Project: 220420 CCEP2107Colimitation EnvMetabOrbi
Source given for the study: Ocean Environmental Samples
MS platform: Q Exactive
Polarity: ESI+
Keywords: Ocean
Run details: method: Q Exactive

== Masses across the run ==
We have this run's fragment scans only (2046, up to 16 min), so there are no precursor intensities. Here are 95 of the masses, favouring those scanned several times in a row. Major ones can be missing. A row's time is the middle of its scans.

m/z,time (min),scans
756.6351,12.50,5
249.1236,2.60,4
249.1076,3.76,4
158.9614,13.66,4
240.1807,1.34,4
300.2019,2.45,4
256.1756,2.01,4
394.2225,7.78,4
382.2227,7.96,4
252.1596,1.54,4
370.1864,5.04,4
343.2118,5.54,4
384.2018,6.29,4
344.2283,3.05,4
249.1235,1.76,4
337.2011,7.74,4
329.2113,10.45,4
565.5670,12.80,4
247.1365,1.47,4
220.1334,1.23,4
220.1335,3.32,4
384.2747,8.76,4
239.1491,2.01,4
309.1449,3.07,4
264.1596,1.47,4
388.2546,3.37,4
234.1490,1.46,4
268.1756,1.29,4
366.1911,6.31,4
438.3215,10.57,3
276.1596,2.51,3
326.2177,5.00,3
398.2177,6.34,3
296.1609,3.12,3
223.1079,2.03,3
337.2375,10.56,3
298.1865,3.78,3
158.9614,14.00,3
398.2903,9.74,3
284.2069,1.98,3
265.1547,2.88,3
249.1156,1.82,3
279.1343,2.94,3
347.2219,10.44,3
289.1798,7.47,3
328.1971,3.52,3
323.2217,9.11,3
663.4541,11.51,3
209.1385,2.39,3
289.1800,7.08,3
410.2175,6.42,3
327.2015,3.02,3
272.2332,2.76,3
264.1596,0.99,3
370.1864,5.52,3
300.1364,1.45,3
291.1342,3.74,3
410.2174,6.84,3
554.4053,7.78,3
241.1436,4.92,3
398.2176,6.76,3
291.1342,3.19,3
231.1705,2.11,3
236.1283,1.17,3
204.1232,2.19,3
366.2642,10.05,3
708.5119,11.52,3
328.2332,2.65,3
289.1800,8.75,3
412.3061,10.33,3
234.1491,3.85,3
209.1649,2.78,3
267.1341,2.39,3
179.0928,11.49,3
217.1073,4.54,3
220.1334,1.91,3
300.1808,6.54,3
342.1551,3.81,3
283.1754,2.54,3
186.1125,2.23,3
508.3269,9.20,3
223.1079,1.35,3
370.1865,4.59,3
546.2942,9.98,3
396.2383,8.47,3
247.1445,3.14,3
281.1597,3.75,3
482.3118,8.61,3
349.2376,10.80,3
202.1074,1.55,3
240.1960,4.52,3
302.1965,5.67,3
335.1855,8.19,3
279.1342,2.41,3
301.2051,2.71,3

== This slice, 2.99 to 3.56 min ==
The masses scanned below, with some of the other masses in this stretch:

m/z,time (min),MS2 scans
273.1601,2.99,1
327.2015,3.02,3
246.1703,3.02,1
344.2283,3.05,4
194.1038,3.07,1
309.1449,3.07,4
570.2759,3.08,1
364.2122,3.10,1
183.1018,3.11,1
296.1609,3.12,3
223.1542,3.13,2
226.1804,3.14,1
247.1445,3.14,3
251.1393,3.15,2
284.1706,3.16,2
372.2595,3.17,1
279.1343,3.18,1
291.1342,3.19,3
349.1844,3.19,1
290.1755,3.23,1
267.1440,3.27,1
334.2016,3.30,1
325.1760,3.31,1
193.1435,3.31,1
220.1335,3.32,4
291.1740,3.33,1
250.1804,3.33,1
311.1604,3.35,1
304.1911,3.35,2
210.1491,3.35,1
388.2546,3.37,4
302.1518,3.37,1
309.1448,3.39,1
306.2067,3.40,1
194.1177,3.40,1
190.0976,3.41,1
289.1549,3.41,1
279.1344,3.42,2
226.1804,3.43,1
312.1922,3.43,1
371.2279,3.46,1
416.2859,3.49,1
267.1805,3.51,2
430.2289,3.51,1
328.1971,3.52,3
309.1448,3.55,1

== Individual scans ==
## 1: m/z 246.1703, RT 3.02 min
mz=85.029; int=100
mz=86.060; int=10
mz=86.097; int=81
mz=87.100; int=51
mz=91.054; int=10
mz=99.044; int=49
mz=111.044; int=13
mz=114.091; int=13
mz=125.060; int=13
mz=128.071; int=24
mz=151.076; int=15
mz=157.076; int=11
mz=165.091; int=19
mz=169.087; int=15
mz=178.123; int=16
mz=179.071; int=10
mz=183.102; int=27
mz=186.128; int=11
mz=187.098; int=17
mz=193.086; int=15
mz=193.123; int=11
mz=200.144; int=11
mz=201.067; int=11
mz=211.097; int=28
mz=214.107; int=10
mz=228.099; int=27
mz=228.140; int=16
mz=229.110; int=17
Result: Best ion formula, uncertain: C12H24NO4+.

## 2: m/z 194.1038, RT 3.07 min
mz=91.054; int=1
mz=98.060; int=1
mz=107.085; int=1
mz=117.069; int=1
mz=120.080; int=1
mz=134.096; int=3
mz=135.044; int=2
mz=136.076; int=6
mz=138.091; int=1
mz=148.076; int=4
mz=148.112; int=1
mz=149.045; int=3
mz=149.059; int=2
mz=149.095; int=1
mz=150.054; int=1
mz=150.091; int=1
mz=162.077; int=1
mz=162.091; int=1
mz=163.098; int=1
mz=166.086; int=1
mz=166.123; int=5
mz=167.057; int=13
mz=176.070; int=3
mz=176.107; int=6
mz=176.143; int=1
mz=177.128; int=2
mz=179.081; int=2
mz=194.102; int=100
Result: Mass differences fit C2H7N to 149.045. Assigned product ions: 162.077 C7H8N5+, 149.045 C6H5N4O+, 98.060 C5H8NO+. Best ion formula, uncertain: C8H12N5O+.

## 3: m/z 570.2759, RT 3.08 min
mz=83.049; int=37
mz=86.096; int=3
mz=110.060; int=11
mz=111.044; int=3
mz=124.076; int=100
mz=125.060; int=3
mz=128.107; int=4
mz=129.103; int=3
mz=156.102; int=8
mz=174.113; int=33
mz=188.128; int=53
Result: Best ion formula, uncertain: C24H44NO14+.

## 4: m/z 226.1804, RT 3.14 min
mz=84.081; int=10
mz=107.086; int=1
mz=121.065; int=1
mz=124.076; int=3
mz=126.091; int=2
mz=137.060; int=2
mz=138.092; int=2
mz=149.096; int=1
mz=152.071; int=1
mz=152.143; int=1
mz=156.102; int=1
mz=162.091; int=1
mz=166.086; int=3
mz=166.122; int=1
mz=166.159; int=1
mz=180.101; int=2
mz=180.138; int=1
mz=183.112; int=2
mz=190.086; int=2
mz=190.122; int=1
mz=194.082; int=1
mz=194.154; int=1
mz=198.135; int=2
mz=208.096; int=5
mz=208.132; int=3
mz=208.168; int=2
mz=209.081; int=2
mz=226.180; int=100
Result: Mass differences fit CH4O to 194.154, C2H6O to 180.138, C2H4O2 to 166.159. Assigned ions: 166.159 C11H20N+, 166.122 C10H16NO+, 138.092 C8H12NO+, 126.091 C7H12NO+, 124.076 C7H10NO+, 84.081 C5H10N+. Ion C13H24NO2+, likely [M+H]+ of C13H23NO2; structure open.

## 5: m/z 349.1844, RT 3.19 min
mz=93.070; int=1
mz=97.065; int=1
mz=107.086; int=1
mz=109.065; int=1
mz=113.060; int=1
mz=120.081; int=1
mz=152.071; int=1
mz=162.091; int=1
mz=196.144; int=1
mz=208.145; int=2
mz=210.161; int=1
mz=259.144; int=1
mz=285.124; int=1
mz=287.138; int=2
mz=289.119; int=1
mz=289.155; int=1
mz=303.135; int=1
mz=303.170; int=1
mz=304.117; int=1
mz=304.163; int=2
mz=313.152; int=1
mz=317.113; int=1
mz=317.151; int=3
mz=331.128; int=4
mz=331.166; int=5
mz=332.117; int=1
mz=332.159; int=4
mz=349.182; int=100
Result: Mass differences fit CH3NO to 304.163. By mass alone: 162.091 C10H12NO+, 120.081 C8H10N+, 107.086 C8H11+, 97.065 C6H9O+, 93.070 C7H9+.

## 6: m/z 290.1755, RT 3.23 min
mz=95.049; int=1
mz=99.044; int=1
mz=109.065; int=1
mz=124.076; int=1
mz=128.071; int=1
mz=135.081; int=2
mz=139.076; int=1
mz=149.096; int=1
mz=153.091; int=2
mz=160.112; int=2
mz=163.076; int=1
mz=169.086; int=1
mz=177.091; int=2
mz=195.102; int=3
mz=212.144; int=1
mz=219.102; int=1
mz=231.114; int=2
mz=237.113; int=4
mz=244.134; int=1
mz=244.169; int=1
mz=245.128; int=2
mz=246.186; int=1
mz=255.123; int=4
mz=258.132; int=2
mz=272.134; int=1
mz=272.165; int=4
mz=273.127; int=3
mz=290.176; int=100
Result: Mass differences fit H2O to 272.165, CO2 to 246.186, CH2O2 to 244.169, C2H6O to 244.134. Best ion formula, uncertain: C17H24NO3+.

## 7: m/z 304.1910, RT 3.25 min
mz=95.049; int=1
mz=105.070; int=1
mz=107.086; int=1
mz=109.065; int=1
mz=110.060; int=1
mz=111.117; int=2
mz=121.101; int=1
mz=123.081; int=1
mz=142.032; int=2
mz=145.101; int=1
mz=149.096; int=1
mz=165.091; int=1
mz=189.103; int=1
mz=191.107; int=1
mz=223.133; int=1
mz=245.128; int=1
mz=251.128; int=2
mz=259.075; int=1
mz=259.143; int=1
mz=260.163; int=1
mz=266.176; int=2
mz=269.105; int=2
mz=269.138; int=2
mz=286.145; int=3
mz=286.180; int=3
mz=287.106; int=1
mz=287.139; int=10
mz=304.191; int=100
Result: Mass differences fit H2O to 286.180. By mass alone: 123.081 C8H11O+, 111.117 C8H15+, 109.065 C7H9O+, 107.086 C8H11+, 95.049 C6H7O+.

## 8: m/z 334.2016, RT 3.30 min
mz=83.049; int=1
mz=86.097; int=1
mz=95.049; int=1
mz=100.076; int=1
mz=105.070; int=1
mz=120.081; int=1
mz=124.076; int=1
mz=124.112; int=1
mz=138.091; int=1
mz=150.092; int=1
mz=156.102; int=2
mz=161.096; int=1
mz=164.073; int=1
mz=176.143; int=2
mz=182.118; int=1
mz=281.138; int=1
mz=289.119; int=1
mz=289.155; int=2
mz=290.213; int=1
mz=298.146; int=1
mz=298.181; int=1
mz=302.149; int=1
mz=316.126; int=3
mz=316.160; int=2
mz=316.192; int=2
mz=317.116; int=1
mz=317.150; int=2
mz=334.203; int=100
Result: Mass differences fit H2O to 316.192, 2 H2O to 298.181, CO2 to 290.213. Assigned ions: 176.143 C12H18N+, 156.102 C8H14NO2+. Best ion formula, uncertain: C19H28NO4+.

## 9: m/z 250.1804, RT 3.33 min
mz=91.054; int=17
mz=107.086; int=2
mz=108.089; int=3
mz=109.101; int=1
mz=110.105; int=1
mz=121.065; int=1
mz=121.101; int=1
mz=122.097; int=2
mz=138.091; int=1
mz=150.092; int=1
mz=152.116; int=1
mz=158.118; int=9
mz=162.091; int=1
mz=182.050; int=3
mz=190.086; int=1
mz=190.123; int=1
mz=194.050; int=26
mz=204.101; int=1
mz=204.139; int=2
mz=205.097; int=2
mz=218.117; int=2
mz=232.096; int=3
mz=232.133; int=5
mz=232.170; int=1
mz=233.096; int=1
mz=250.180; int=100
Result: Assigned product ions: 232.170 C15H22NO+, 204.139 C13H18NO+, 158.118 C8H16NO2+, 122.097 C8H12N+, 107.086 C8H11+, 91.054 C7H7+. Composition C15H24NO2+; not identified further.

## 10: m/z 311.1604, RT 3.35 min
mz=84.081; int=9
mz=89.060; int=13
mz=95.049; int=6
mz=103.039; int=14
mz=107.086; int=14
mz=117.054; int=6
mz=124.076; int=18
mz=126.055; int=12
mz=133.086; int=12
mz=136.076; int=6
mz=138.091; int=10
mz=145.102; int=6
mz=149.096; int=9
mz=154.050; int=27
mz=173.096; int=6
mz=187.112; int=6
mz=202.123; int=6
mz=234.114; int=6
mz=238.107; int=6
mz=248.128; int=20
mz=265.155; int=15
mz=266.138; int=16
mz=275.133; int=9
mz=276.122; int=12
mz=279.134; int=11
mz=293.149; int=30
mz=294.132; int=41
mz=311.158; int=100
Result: Mass differences fit H2O to 293.149, CH4O to 279.134, CH2O2 to 265.155. By mass alone: 154.050 C7H8NO3+, 124.076 C7H10NO+, 107.086 C8H11+, 103.039 C4H7O3+, 89.060 C4H9O2+.

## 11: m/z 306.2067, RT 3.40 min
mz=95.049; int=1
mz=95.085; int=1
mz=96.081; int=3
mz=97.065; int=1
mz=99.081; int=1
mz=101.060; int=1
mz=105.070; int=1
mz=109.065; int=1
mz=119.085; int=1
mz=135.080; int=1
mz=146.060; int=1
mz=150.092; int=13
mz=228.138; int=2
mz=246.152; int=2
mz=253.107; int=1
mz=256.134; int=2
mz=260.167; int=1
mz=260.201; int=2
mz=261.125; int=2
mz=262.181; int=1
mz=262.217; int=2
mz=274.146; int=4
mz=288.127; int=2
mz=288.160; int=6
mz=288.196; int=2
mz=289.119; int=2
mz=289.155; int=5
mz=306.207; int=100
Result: Mass differences fit H2O to 288.196, CO2 to 262.217, CH2O2 to 260.201. Fragment formulas: 150.092 C9H12NO+, 96.081 C6H10N+. Best ion formula, uncertain: C18H28NO3+.

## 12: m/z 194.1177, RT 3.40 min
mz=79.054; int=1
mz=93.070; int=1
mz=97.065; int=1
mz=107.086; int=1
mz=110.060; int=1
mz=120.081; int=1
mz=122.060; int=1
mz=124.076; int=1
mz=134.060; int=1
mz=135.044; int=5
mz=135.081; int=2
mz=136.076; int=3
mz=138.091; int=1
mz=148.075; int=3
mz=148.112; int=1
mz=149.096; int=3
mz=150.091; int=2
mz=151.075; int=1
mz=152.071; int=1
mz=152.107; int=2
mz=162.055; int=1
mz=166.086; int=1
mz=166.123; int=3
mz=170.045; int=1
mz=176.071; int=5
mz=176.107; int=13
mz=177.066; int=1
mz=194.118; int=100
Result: Mass differences fit H2O to 176.107, CO to 166.123, CH3NO to 149.096, C3H9N to 135.044. Fragment formulas: 176.107 C11H14NO+, 166.123 C10H16NO+, 149.096 C10H13O+, 135.044 C8H7O2+. Ion C11H16NO2+, likely [M+H]+ of C11H15NO2; structure open.

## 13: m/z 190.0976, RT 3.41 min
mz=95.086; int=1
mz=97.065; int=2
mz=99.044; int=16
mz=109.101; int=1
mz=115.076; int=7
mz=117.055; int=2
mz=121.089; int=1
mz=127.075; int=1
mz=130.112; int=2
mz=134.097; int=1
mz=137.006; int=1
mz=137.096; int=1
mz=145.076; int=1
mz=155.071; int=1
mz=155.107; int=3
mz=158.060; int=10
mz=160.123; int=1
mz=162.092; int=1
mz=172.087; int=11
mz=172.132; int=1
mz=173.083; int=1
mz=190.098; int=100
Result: Mass differences fit H2O to 172.087. Best ion formula, uncertain: C10H12N3O+.

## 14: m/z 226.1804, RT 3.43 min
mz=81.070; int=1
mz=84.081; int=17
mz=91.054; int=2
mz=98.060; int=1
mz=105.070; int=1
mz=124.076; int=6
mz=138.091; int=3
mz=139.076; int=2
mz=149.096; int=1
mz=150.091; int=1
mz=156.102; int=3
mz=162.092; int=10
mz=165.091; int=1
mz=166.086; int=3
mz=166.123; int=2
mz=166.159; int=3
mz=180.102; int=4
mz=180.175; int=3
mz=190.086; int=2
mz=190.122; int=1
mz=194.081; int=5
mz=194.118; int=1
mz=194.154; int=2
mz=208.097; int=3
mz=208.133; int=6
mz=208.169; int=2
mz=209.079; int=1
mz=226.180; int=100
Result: Mass differences fit H2O to 208.169, CH4O to 194.154, CH2O2 to 180.175, C2H4O2 to 166.159. Fragment formulas: 156.102 C8H14NO2+, 124.076 C7H10NO+, 84.081 C5H10N+. Ion C13H24NO2+, likely [M+H]+ of C13H23NO2; structure open.

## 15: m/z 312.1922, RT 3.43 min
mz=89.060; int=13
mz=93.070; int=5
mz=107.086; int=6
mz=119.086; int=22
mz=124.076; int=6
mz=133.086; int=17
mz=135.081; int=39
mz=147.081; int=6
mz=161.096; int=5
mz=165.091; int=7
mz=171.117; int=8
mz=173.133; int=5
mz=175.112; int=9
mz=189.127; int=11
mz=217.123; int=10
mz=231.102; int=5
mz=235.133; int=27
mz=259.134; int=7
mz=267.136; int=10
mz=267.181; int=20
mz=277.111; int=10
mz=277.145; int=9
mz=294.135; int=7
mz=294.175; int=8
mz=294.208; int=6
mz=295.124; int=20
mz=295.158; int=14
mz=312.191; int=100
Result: By mass alone: 171.117 C13H15+, 165.091 C10H13O2+, 135.081 C9H11O+, 119.086 C9H11+, 89.060 C4H9O2+. Ranked ion formulas (unconfirmed): C15H26N3O4+, score 0.10.

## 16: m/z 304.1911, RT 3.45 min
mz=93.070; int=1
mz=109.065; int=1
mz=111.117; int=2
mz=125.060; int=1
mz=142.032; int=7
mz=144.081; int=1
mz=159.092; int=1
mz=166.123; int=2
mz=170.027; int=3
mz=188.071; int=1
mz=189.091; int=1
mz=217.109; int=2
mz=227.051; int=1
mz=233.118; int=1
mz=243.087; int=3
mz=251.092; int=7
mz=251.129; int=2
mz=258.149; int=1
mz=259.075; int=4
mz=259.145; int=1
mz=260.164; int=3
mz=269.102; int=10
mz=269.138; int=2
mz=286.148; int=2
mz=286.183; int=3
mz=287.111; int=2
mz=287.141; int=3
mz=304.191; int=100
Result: Mass differences fit C2H6O to 258.149. Assigned ions: 260.164 C16H22NO2+, 189.091 C12H13O2+, 166.123 C10H16NO+, 111.117 C8H15+. Best ion formula, uncertain: C18H26NO3+.

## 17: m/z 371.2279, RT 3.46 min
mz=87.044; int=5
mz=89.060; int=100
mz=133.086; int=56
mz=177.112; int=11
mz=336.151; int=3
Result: Peaks explained: 177.112 C8H17O4+, 89.060 C4H9O2+, 87.044 C4H7O2+. [M+H]+ of C16H34O9: Octaethylene glycol, OCCOCCOCCOCCOCCOCCOCCOCCO. Likely class: Organooxygen compounds.
Candidates for C16H34O9 [M+H]+, with the chance of each: Octaethylene glycol, OCCOCCOCCOCCOCCOCCOCCOCCO 0.91 | other 0.09

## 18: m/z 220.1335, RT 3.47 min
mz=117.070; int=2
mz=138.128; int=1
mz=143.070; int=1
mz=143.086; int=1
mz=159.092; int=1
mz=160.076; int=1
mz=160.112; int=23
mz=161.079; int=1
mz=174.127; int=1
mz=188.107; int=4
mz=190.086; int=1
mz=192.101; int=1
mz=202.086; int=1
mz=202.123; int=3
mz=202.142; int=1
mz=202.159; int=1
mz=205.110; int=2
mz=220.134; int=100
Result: Mass differences fit H2O to 202.123, CH4O to 188.107, C2H4O2 to 160.112. Ion C13H18NO2+, likely [M+H]+ of C13H17NO2; structure open.

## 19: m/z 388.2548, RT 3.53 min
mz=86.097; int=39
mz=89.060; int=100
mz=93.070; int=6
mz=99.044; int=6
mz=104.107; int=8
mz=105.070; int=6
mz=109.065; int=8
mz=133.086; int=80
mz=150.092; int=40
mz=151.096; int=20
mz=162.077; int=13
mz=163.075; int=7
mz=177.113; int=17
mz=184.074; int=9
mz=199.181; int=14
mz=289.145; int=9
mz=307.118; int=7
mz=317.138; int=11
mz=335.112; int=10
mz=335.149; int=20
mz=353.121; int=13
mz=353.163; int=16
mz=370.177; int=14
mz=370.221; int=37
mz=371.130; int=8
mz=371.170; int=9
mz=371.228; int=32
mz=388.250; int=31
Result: Appears at about the same time as scan 17, and the two masses fit one molecule, C16H34O9, as [M+H]+ there and [M+NH4]+ here. That would make the ion C16H38NO9+.

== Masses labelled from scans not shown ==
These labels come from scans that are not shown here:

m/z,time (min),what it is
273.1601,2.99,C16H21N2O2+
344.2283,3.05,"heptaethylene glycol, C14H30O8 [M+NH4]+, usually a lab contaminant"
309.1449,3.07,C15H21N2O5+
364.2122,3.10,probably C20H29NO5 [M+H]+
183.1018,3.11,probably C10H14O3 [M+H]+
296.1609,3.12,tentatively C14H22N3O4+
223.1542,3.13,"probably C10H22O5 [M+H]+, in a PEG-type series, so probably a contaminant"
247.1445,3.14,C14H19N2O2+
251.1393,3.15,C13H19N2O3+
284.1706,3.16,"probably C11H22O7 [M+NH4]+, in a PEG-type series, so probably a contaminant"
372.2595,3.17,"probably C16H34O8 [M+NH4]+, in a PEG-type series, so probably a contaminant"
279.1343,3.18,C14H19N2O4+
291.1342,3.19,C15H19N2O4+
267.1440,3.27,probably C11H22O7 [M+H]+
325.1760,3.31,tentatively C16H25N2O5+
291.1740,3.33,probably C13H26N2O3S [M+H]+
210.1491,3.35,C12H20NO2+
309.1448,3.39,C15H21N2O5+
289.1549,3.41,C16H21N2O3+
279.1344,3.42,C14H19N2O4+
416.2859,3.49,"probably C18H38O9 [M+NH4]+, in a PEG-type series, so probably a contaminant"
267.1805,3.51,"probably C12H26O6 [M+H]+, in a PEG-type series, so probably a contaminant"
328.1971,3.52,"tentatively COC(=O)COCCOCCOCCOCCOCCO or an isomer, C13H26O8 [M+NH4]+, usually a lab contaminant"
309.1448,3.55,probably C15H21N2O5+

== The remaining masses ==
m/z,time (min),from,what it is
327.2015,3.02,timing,"probably [M+H]+ of the molecule that gives 344.2283 (heptaethylene glycol), usually a lab contaminant"
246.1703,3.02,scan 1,tentatively C12H24NO4+
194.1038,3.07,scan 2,tentatively C8H12N5O+
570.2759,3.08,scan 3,tentatively C24H44NO14+
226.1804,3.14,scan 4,probably C13H23NO2 [M+H]+
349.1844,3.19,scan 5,unlabelled
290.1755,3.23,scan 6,tentatively C17H24NO3+
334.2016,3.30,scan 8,tentatively C19H28NO4+
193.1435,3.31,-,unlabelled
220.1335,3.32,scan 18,probably C13H17NO2 [M+H]+
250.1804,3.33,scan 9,probably C15H24NO2+
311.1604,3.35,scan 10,unlabelled
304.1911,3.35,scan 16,tentatively C18H26NO3+
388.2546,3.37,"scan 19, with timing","probably [M+NH4]+ of the molecule that gives 371.2279 (Octaethylene glycol), usually a lab contaminant"
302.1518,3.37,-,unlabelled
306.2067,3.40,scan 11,tentatively C18H28NO3+
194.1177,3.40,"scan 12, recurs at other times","probably C11H15NO2 [M+H]+ (perhaps background, or a peak's tail)"
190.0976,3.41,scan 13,tentatively C10H12N3O+
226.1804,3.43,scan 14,probably C13H23NO2 [M+H]+
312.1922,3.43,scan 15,unlabelled
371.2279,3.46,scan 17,"Octaethylene glycol, C16H34O9 [M+H]+, usually a lab contaminant"
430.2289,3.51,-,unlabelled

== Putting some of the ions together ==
- At 3.05 min, 2 masses probably come from one molecule, heptaethylene glycol (C14H30O8), usually a lab contaminant: 344.2283 [M+NH4]+ and 327.2015 [M+H]+.
- At 3.46 min, 2 masses probably come from one molecule, Octaethylene glycol (C16H34O9), usually a lab contaminant: 371.2279 [M+H]+ and 388.2546 [M+NH4]+.